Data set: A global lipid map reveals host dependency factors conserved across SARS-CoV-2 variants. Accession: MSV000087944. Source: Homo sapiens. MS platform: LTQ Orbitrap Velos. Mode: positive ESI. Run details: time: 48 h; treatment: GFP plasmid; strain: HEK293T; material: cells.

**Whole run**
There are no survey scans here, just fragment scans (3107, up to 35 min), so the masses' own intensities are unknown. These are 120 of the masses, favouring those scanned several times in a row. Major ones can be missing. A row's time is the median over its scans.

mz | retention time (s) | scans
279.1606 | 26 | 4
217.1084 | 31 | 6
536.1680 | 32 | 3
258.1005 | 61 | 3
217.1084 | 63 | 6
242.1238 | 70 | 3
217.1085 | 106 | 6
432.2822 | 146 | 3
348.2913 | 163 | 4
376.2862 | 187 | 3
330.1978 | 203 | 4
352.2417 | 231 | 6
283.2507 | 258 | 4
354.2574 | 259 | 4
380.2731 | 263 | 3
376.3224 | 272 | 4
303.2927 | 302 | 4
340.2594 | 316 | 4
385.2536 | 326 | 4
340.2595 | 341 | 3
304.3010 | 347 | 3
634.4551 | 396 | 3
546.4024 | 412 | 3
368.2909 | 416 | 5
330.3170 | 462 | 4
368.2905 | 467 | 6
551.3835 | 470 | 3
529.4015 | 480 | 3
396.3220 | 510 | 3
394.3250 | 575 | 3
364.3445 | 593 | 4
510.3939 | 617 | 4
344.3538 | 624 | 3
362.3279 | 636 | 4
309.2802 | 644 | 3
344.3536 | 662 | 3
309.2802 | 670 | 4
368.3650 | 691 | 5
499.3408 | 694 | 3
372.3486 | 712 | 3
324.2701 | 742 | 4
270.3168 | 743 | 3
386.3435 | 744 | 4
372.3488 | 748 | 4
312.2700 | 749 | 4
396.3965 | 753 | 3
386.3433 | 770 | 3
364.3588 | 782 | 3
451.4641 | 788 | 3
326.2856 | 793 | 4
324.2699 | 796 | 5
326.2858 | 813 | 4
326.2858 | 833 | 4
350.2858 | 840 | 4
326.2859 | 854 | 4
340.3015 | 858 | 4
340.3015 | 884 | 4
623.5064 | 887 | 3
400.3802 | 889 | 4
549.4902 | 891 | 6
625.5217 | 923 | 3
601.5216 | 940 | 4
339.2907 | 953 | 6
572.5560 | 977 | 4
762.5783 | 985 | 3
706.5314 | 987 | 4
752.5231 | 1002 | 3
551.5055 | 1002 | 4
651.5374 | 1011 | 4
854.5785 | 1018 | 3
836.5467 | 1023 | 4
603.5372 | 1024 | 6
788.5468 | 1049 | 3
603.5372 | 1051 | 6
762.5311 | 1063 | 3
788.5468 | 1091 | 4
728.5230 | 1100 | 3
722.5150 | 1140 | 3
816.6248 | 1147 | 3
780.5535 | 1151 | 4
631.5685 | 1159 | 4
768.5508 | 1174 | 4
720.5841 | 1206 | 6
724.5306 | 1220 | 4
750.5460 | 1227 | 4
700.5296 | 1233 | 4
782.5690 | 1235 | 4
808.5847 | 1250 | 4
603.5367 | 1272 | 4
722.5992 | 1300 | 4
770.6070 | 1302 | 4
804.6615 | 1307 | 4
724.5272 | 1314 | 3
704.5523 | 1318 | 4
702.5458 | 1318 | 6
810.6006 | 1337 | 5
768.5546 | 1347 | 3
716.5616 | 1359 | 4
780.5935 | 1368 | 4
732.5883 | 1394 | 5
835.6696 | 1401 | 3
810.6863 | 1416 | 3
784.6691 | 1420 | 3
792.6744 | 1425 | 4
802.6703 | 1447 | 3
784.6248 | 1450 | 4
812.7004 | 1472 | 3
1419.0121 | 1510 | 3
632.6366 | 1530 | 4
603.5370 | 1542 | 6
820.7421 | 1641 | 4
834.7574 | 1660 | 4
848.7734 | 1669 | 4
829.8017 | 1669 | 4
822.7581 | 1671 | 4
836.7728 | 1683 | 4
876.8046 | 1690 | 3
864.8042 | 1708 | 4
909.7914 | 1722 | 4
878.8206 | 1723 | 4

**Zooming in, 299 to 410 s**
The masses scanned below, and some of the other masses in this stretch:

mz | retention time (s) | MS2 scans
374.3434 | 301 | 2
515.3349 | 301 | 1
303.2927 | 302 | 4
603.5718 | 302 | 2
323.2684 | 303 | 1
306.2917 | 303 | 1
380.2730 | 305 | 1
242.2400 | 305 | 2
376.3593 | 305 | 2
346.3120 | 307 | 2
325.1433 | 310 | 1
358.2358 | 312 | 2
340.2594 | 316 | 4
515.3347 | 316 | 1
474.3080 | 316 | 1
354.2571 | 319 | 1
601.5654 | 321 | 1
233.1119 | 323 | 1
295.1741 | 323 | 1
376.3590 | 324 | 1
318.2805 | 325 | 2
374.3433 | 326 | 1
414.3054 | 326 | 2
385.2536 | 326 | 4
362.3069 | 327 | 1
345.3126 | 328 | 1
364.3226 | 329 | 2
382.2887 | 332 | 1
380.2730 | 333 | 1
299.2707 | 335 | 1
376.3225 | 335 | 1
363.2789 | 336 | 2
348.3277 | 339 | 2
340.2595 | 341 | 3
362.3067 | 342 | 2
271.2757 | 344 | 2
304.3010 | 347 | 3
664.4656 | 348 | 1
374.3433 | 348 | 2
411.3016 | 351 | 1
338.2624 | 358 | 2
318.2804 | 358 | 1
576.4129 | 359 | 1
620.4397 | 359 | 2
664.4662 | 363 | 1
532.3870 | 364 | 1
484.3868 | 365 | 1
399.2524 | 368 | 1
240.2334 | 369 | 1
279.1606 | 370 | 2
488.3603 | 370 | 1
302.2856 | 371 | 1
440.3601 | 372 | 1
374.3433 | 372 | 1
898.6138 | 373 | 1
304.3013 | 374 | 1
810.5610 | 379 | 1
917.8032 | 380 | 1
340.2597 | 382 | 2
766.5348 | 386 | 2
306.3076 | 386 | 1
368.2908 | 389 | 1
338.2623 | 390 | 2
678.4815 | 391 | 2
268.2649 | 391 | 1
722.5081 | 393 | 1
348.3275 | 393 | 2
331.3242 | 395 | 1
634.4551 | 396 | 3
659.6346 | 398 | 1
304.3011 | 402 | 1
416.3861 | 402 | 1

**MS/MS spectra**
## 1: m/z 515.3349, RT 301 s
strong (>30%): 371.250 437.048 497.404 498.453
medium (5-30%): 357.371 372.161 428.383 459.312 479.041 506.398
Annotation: Ion formula C26H47N2O8+; adduct and structure open. This ion alone may not settle the call. Some main peaks are unassigned, so the spectrum may be mixed.

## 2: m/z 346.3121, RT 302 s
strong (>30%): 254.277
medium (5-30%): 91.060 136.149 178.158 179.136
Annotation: Ion formula probably C23H40NO+. This scan alone may not settle the call. Some main peaks are unassigned, so the spectrum may be mixed.

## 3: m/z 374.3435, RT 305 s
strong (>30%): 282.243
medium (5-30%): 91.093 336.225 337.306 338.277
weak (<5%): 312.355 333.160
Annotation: Ion formula probably C25H44NO+. This scan alone may not settle the call. Some main peaks are unassigned, so the spectrum may be mixed.

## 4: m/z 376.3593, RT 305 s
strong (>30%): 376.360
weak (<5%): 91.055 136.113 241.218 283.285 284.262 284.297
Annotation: Ion formula C25H46NO+; adduct and structure open.
Chance of each structure:
  N-benzyl-N-methylheptadecan-1-amine oxide, CCCCCCCCCCCCCCCCC[N+](C)([O-])Cc1ccccc1 as [M+H]+: 0.12
  benzyl-(2-hydroxyhexadecyl)-dimethylazanium, CCCCCCCCCCCCCCC(O)C[N+](C)(C)Cc1ccccc1 as [M]+: 0.04
  none of these: 0.84

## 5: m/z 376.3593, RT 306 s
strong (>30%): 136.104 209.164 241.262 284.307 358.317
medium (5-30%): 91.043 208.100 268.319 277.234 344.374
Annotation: Ion formula probably C25H46NO+. This scan alone may not settle the call. Some main peaks are unassigned, so the spectrum may be mixed.

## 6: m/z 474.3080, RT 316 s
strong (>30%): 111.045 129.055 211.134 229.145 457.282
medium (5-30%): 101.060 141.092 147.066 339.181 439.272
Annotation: Ion formula C24H44NO8+; adduct and structure open.

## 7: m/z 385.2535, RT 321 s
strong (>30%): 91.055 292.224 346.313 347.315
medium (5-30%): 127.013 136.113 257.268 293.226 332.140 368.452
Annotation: Ion formula probably C20H37N2O3S+. This scan alone may not settle the call.

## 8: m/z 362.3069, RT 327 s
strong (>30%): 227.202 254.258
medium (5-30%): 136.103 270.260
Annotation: Ion formula C23H40NO2+; adduct and structure open.

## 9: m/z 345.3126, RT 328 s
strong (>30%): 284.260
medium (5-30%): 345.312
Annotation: Ion formula probably C19H41N2O3+.

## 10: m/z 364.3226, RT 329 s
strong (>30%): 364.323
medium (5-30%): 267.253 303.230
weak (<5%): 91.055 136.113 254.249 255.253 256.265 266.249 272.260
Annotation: Ion formula C23H42NO2+; adduct and structure open.

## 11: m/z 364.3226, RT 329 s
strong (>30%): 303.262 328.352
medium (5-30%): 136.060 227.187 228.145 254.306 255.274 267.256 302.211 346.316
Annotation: Ion formula probably C23H42NO2+. Some main peaks are unassigned, so the spectrum may be mixed.

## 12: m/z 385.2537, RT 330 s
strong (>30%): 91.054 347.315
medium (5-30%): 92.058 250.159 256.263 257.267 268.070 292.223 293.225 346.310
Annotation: Ion formula probably C20H37N2O3S+. This scan alone may not settle the call.

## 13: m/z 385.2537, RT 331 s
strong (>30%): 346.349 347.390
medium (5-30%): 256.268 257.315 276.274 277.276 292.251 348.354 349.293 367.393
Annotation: Ion formula probably C20H37N2O3S+. This scan alone may not settle the call. Some main peaks are unassigned, so the spectrum may be mixed.

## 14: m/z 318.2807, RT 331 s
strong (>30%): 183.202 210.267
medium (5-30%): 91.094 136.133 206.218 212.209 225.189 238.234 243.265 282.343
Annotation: Ion formula probably C21H36NO+. This scan alone may not settle the call. Some main peaks are unassigned, so the spectrum may be mixed.

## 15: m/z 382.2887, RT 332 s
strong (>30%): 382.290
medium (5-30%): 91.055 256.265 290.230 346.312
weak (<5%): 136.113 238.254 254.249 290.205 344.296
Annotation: Losses from the precursor: HCl to 346.312. Low-mass fragments fit 136.113 C9H14N+, 91.055 C7H7+. Formula candidates: C23H41ClNO+ 0.09. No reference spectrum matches.

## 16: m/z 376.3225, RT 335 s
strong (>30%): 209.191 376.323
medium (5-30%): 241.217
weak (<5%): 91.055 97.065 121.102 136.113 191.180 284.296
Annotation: Ion formula C24H42NO2+; adduct and structure open.

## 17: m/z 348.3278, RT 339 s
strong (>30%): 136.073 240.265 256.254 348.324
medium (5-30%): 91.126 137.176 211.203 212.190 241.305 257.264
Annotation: Ion formula probably C23H42NO+. This scan alone may not settle the call. Some main peaks are unassigned, so the spectrum may be mixed.

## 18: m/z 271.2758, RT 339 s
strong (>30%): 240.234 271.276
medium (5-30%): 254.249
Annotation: C16H35N2O+; most likely C16H34N2O as [M+H]+. No structure assigned.
Chance of each structure for C16H34N2O [M+H]+:
  N-[3-(methylamino)propyl]dodecanamide, CCCCCCCCCCCC(=O)NCCCNC: 0.08
  N-(3-aminopropyl)-N-methyldodecanamide, CCCCCCCCCCCC(=O)N(C)CCCN: 0.06
  none of these: 0.86

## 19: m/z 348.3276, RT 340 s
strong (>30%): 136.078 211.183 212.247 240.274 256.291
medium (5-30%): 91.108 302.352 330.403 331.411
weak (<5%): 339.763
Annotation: Ion formula probably C23H42NO+. This scan alone may not settle the call. Some main peaks are unassigned, so the spectrum may be mixed.

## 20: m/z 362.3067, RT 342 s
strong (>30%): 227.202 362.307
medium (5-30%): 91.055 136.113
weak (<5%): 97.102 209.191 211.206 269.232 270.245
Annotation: Ion formula probably C23H40NO2+. This scan alone may not settle the call.

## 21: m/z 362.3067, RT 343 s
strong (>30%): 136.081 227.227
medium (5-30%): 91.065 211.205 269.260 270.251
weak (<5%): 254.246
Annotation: Ion formula probably C23H40NO2+. Some main peaks are unassigned, so the spectrum may be mixed.

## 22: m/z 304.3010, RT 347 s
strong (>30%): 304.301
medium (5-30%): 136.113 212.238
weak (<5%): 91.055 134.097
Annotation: C21H38N+; most likely C21H38N as [M]+. No structure assigned. Class: Benzene and substituted derivatives.

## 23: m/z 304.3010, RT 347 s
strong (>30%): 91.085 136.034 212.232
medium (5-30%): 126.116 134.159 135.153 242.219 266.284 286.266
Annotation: Ion formula probably C21H38N+. Some main peaks are unassigned, so the spectrum may be mixed.

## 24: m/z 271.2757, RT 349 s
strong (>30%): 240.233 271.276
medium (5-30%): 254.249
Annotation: C16H35N2O+; most likely C16H34N2O as [M+H]+. No structure assigned.
Chance of each structure for C16H34N2O [M+H]+:
  N-[3-(methylamino)propyl]dodecanamide, CCCCCCCCCCCC(=O)NCCCNC: 0.08
  N-(3-aminopropyl)-N-methyldodecanamide, CCCCCCCCCCCC(=O)N(C)CCCN: 0.06
  none of these: 0.86

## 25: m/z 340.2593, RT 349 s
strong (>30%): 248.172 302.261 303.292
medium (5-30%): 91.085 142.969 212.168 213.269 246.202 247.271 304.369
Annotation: Ion formula probably C21H37ClN+. What was isolated is the M+2 isotope of that ion.

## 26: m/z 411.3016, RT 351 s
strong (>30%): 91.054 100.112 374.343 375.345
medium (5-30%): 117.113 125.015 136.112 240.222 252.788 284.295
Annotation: Low-mass fragments fit 136.112 C9H14N+, 117.113 C4H13N4+, 100.112 C6H14N+, 91.054 C7H7+. Formula: undetermined. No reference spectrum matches.

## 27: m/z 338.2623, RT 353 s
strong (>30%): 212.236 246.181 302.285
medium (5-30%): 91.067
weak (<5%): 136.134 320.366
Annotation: Losses from the precursor: HCl to 302.285. Ion formula C21H37ClN+; adduct and structure open.

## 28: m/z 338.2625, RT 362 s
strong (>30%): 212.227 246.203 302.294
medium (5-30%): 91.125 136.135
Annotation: Ion formula probably C21H37ClN+. This scan alone may not settle the call. Some main peaks are unassigned, so the spectrum may be mixed.

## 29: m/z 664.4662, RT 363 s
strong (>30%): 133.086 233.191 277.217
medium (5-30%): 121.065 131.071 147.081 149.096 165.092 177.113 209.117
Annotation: C34H66NO11+; most likely C34H62O11 as [M+NH4]+. No structure assigned. Class: Benzene and substituted derivatives.
Chance of each structure for C34H62O11 [M+NH4]+:
  Oxtoxynol-10, CC(C)(C)CC(C)(C)c1ccc(OCCOCCOCCOCCOCCOCCOCCOCCOCCOCCO)cc1: 0.47
  CCCCCCCCc1ccc(OCCOCCOCCOCCOCCOCCOCCOCCOCCOCCO)cc1: 0.09
  CCCCCC(C)(C)c1ccc(OCCOCCOCCOCCOCCOCCOCCOCCOCCOCCO)cc1: 0.03
  none of these: 0.41

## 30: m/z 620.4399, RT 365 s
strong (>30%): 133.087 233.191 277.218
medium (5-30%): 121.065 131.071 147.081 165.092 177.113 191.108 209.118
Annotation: C32H62NO10+; most likely C32H58O10 as [M+NH4]+. No structure assigned. Class: Benzene and substituted derivatives.
Chance of each structure for C32H58O10 [M+NH4]+:
  Igepal CA, CC(C)(C)CC(C)(C)c1ccc(OCCOCCOCCOCCOCCOCCOCCOCCOCCO)cc1: 0.44
  CCCCCCCCc1ccc(OCCOCCOCCOCCOCCOCCOCCOCCOCCO)cc1: 0.14
  none of these: 0.42

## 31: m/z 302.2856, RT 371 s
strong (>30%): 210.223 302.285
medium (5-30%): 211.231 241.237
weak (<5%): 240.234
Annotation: C21H36N+; most likely C21H35N as [M+H]+. No structure assigned.

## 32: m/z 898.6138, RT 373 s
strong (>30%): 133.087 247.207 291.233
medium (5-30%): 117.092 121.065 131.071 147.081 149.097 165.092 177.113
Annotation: [M+NH4]+ of C45H84O16; a weak lead is CCCCCCCCCc1ccc(OCCOCCOCCOCCOCCOCCOCCOCCOCCOCCOCCOCCOCCOCCOCCO)cc1 or something close to it.
Chance of each structure for C45H84O16 [M+NH4]+:
  CCCCCCCCCc1ccc(OCCOCCOCCOCCOCCOCCOCCOCCOCCOCCOCCOCCOCCOCCOCCO)cc1: 0.25
  CCCCCC(C)(CC)c1ccc(OCCOCCOCCOCCOCCOCCOCCOCCOCCOCCOCCOCCOCCOCCOCCO)cc1: 0.04
  none of these: 0.71

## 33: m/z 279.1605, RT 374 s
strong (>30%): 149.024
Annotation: C16H23O4+; most likely C16H22O4 as [M+H]+. No structure assigned. Class: Benzene and substituted derivatives.
Chance of each structure for C16H22O4 [M+H]+:
  Diisobutyl phthalate, CC(C)COC(=O)c1ccccc1C(=O)OCC(C)C: 0.22
  Dibutyl phthalate, CCCCOC(=O)c1ccccc1C(=O)OCCCC: 0.05
  Octyl hydrogen phthalate, CCCCCCCCOC(=O)c1ccccc1C(=O)O: 0.05
  none of these: 0.68

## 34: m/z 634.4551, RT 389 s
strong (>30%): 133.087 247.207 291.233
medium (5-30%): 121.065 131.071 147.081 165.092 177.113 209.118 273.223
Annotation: [M+NH4]+ of C33H60O10; best candidate, uncertain: Nonoxynol-9, CCCCCCCCCc1ccc(OCCOCCOCCOCCOCCOCCOCCOCCOCCO)cc1. Class: Phenol ethers.
Chance of each structure for C33H60O10 [M+NH4]+:
  Nonoxynol-9, CCCCCCCCCc1ccc(OCCOCCOCCOCCOCCOCCOCCOCCOCCO)cc1: 0.52
  CCC(C)CCC(CC)c1ccc(OCCOCCOCCOCCOCCOCCOCCOCCOCCO)cc1: 0.07
  CCC(C)CC(C)(CC)c1ccc(OCCOCCOCCOCCOCCOCCOCCOCCOCCO)cc1: 0.06
  CCCCCCC(C)(C)c1ccc(OCCOCCOCCOCCOCCOCCOCCOCCOCCO)cc1: 0.05
  none of these: 0.30

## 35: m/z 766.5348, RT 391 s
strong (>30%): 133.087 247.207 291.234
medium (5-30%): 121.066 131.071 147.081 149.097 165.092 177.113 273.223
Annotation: [M+NH4]+ of C39H72O13; a weak lead is CCCCCCCCCc1ccc(OCCOCCOCCOCCOCCOCCOCCOCCOCCOCCOCCOCCO)cc1 or something close to it. Class: Phenol ethers.
Chance of each structure for C39H72O13 [M+NH4]+:
  CCCCCCCCCc1ccc(OCCOCCOCCOCCOCCOCCOCCOCCOCCOCCOCCOCCO)cc1: 0.36
  CCC(C)CCC(CC)c1ccc(OCCOCCOCCOCCOCCOCCOCCOCCOCCOCCOCCOCCO)cc1: 0.04
  CCCCCCC(C)(C)c1ccc(OCCOCCOCCOCCOCCOCCOCCOCCOCCOCCOCCOCCO)cc1: 0.03
  none of these: 0.57

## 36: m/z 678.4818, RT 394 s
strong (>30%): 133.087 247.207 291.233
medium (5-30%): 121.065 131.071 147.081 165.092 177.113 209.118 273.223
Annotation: [M+NH4]+ of C35H64O11; a weak lead is CCCCCCCCCc1ccc(OCCOCCOCCOCCOCCOCCOCCOCCOCCOCCO)cc1 or something close to it. Class: Phenol ethers.
Chance of each structure for C35H64O11 [M+NH4]+:
  CCCCCCCCCc1ccc(OCCOCCOCCOCCOCCOCCOCCOCCOCCOCCO)cc1: 0.34
  CC(C)CC(C)CC(C)c1ccc(OCCOCCOCCOCCOCCOCCOCCOCCOCCOCCO)cc1: 0.06
  CCC(C)CCC(CC)c1ccc(OCCOCCOCCOCCOCCOCCOCCOCCOCCOCCO)cc1: 0.06
  CCCCCCC(C)(C)c1ccc(OCCOCCOCCOCCOCCOCCOCCOCCOCCOCCO)cc1: 0.04
  CC(C)CCCCCCc1ccc(OCCOCCOCCOCCOCCOCCOCCOCCOCCOCCO)cc1: 0.03
  none of these: 0.47

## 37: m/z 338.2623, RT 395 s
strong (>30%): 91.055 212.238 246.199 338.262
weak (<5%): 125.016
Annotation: C21H37ClN+; most likely C21H37ClN as [M]+. No structure assigned. Class: Benzene and substituted derivatives.

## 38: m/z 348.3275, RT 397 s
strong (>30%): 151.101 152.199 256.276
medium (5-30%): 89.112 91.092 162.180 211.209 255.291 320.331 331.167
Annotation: Ion formula probably C23H42NO+. Some main peaks are unassigned, so the spectrum may be mixed.

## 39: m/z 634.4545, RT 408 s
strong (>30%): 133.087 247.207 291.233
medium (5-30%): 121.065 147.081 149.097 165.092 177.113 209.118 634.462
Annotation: Nonoxynol-9, CCCCCCCCCc1ccc(OCCOCCOCCOCCOCCOCCOCCOCCOCCO)cc1 or a close isomer (C33H60O10, [M+NH4]+). Class: Phenol ethers.
Chance of each structure for C33H60O10 [M+NH4]+:
  Nonoxynol-9, CCCCCCCCCc1ccc(OCCOCCOCCOCCOCCOCCOCCOCCOCCO)cc1: 0.38
  CCC(C)CC(C)(CC)c1ccc(OCCOCCOCCOCCOCCOCCOCCOCCOCCO)cc1: 0.06
  CCC(C)CCC(CC)c1ccc(OCCOCCOCCOCCOCCOCCOCCOCCOCCO)cc1: 0.05
  CCCCCCC(C)(C)c1ccc(OCCOCCOCCOCCOCCOCCOCCOCCOCCO)cc1: 0.04
  none of these: 0.47

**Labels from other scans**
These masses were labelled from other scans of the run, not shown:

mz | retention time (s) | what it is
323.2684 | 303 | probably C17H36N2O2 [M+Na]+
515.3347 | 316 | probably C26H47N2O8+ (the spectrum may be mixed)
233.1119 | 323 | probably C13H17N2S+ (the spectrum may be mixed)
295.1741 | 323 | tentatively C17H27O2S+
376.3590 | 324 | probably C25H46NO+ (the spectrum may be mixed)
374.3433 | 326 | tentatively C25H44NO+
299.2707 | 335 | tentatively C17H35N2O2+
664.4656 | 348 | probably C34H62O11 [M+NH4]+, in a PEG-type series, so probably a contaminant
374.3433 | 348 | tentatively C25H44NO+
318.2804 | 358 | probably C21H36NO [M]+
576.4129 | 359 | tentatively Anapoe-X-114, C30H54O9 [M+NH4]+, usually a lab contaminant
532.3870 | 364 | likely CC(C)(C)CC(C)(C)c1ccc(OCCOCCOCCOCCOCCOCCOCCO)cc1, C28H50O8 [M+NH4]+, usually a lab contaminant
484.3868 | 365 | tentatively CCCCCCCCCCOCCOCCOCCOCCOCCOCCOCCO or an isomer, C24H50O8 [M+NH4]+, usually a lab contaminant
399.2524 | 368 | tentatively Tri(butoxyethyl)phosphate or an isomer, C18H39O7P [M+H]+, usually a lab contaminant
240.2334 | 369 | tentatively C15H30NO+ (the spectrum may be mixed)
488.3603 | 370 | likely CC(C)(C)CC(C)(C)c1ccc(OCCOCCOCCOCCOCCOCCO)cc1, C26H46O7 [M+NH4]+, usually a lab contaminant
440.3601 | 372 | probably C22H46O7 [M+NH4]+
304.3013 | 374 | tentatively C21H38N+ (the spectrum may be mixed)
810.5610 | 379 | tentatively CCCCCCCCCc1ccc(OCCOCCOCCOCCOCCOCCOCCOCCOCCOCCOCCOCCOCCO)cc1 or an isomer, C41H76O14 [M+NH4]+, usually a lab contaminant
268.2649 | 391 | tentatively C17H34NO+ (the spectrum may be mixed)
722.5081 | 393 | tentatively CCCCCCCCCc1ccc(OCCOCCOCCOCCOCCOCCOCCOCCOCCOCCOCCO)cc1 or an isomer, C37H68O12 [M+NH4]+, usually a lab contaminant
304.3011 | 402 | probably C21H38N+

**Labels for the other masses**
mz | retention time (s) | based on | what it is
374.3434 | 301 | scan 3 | tentatively C25H44NO+ (the spectrum may be mixed)
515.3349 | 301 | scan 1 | probably C26H47N2O8+ (the spectrum may be mixed)
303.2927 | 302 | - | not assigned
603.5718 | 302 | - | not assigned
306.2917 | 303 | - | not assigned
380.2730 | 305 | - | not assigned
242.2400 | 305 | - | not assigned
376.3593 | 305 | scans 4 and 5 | C25H46NO+
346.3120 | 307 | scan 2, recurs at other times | tentatively C23H40NO+ (the spectrum may be mixed) (perhaps background, or a peak's tail)
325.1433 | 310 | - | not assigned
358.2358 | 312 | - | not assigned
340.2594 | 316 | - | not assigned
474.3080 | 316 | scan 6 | C24H44NO8+
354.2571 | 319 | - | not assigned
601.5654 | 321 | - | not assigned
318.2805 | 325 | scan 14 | tentatively C21H36NO+ (the spectrum may be mixed)
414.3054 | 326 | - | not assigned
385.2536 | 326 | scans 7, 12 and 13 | tentatively C20H37N2O3S+
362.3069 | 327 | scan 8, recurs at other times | probably C23H40NO2+ (perhaps background, or a peak's tail)
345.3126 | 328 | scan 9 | tentatively C19H41N2O3+
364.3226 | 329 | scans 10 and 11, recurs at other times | probably C23H42NO2+ (perhaps background, or a peak's tail)
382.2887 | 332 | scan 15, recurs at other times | not assigned (perhaps background, or a peak's tail)
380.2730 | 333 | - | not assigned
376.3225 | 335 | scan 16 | C24H42NO2+
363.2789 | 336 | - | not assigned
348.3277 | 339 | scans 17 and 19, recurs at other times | tentatively C23H42NO+ (the spectrum may be mixed) (perhaps background, or a peak's tail)
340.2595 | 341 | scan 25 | perhaps an isotope peak of C21H37ClN+
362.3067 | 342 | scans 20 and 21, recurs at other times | tentatively C23H40NO2+ (perhaps background, or a peak's tail)
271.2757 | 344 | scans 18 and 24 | probably C16H34N2O [M+H]+
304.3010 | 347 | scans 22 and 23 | probably C21H38N [M]+
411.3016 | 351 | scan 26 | not assigned
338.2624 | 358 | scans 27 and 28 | probably C21H37ClN+
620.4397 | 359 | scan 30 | probably C32H58O10 [M+NH4]+, in a PEG-type series, so probably a contaminant
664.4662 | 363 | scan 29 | probably C34H62O11 [M+NH4]+, in a PEG-type series, so probably a contaminant
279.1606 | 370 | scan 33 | probably C16H22O4 [M+H]+
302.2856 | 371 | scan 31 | probably C21H35N [M+H]+
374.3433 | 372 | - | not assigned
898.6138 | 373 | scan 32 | tentatively CCCCCCCCCc1ccc(OCCOCCOCCOCCOCCOCCOCCOCCOCCOCCOCCOCCOCCOCCOCCO)cc1 or an isomer, C45H84O16 [M+NH4]+, usually a lab contaminant
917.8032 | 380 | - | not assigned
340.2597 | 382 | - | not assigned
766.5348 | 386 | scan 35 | tentatively CCCCCCCCCc1ccc(OCCOCCOCCOCCOCCOCCOCCOCCOCCOCCOCCOCCO)cc1 or an isomer, C39H72O13 [M+NH4]+, usually a lab contaminant
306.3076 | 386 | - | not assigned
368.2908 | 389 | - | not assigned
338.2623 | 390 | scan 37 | probably C21H37ClN [M]+
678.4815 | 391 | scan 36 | tentatively CCCCCCCCCc1ccc(OCCOCCOCCOCCOCCOCCOCCOCCOCCOCCO)cc1 or an isomer, C35H64O11 [M+NH4]+, usually a lab contaminant
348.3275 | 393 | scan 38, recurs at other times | tentatively C23H42NO+ (the spectrum may be mixed) (perhaps background, or a peak's tail)
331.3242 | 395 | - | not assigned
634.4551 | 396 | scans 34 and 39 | Nonoxynol-9 or an isomer, C33H60O10 [M+NH4]+, usually a lab contaminant
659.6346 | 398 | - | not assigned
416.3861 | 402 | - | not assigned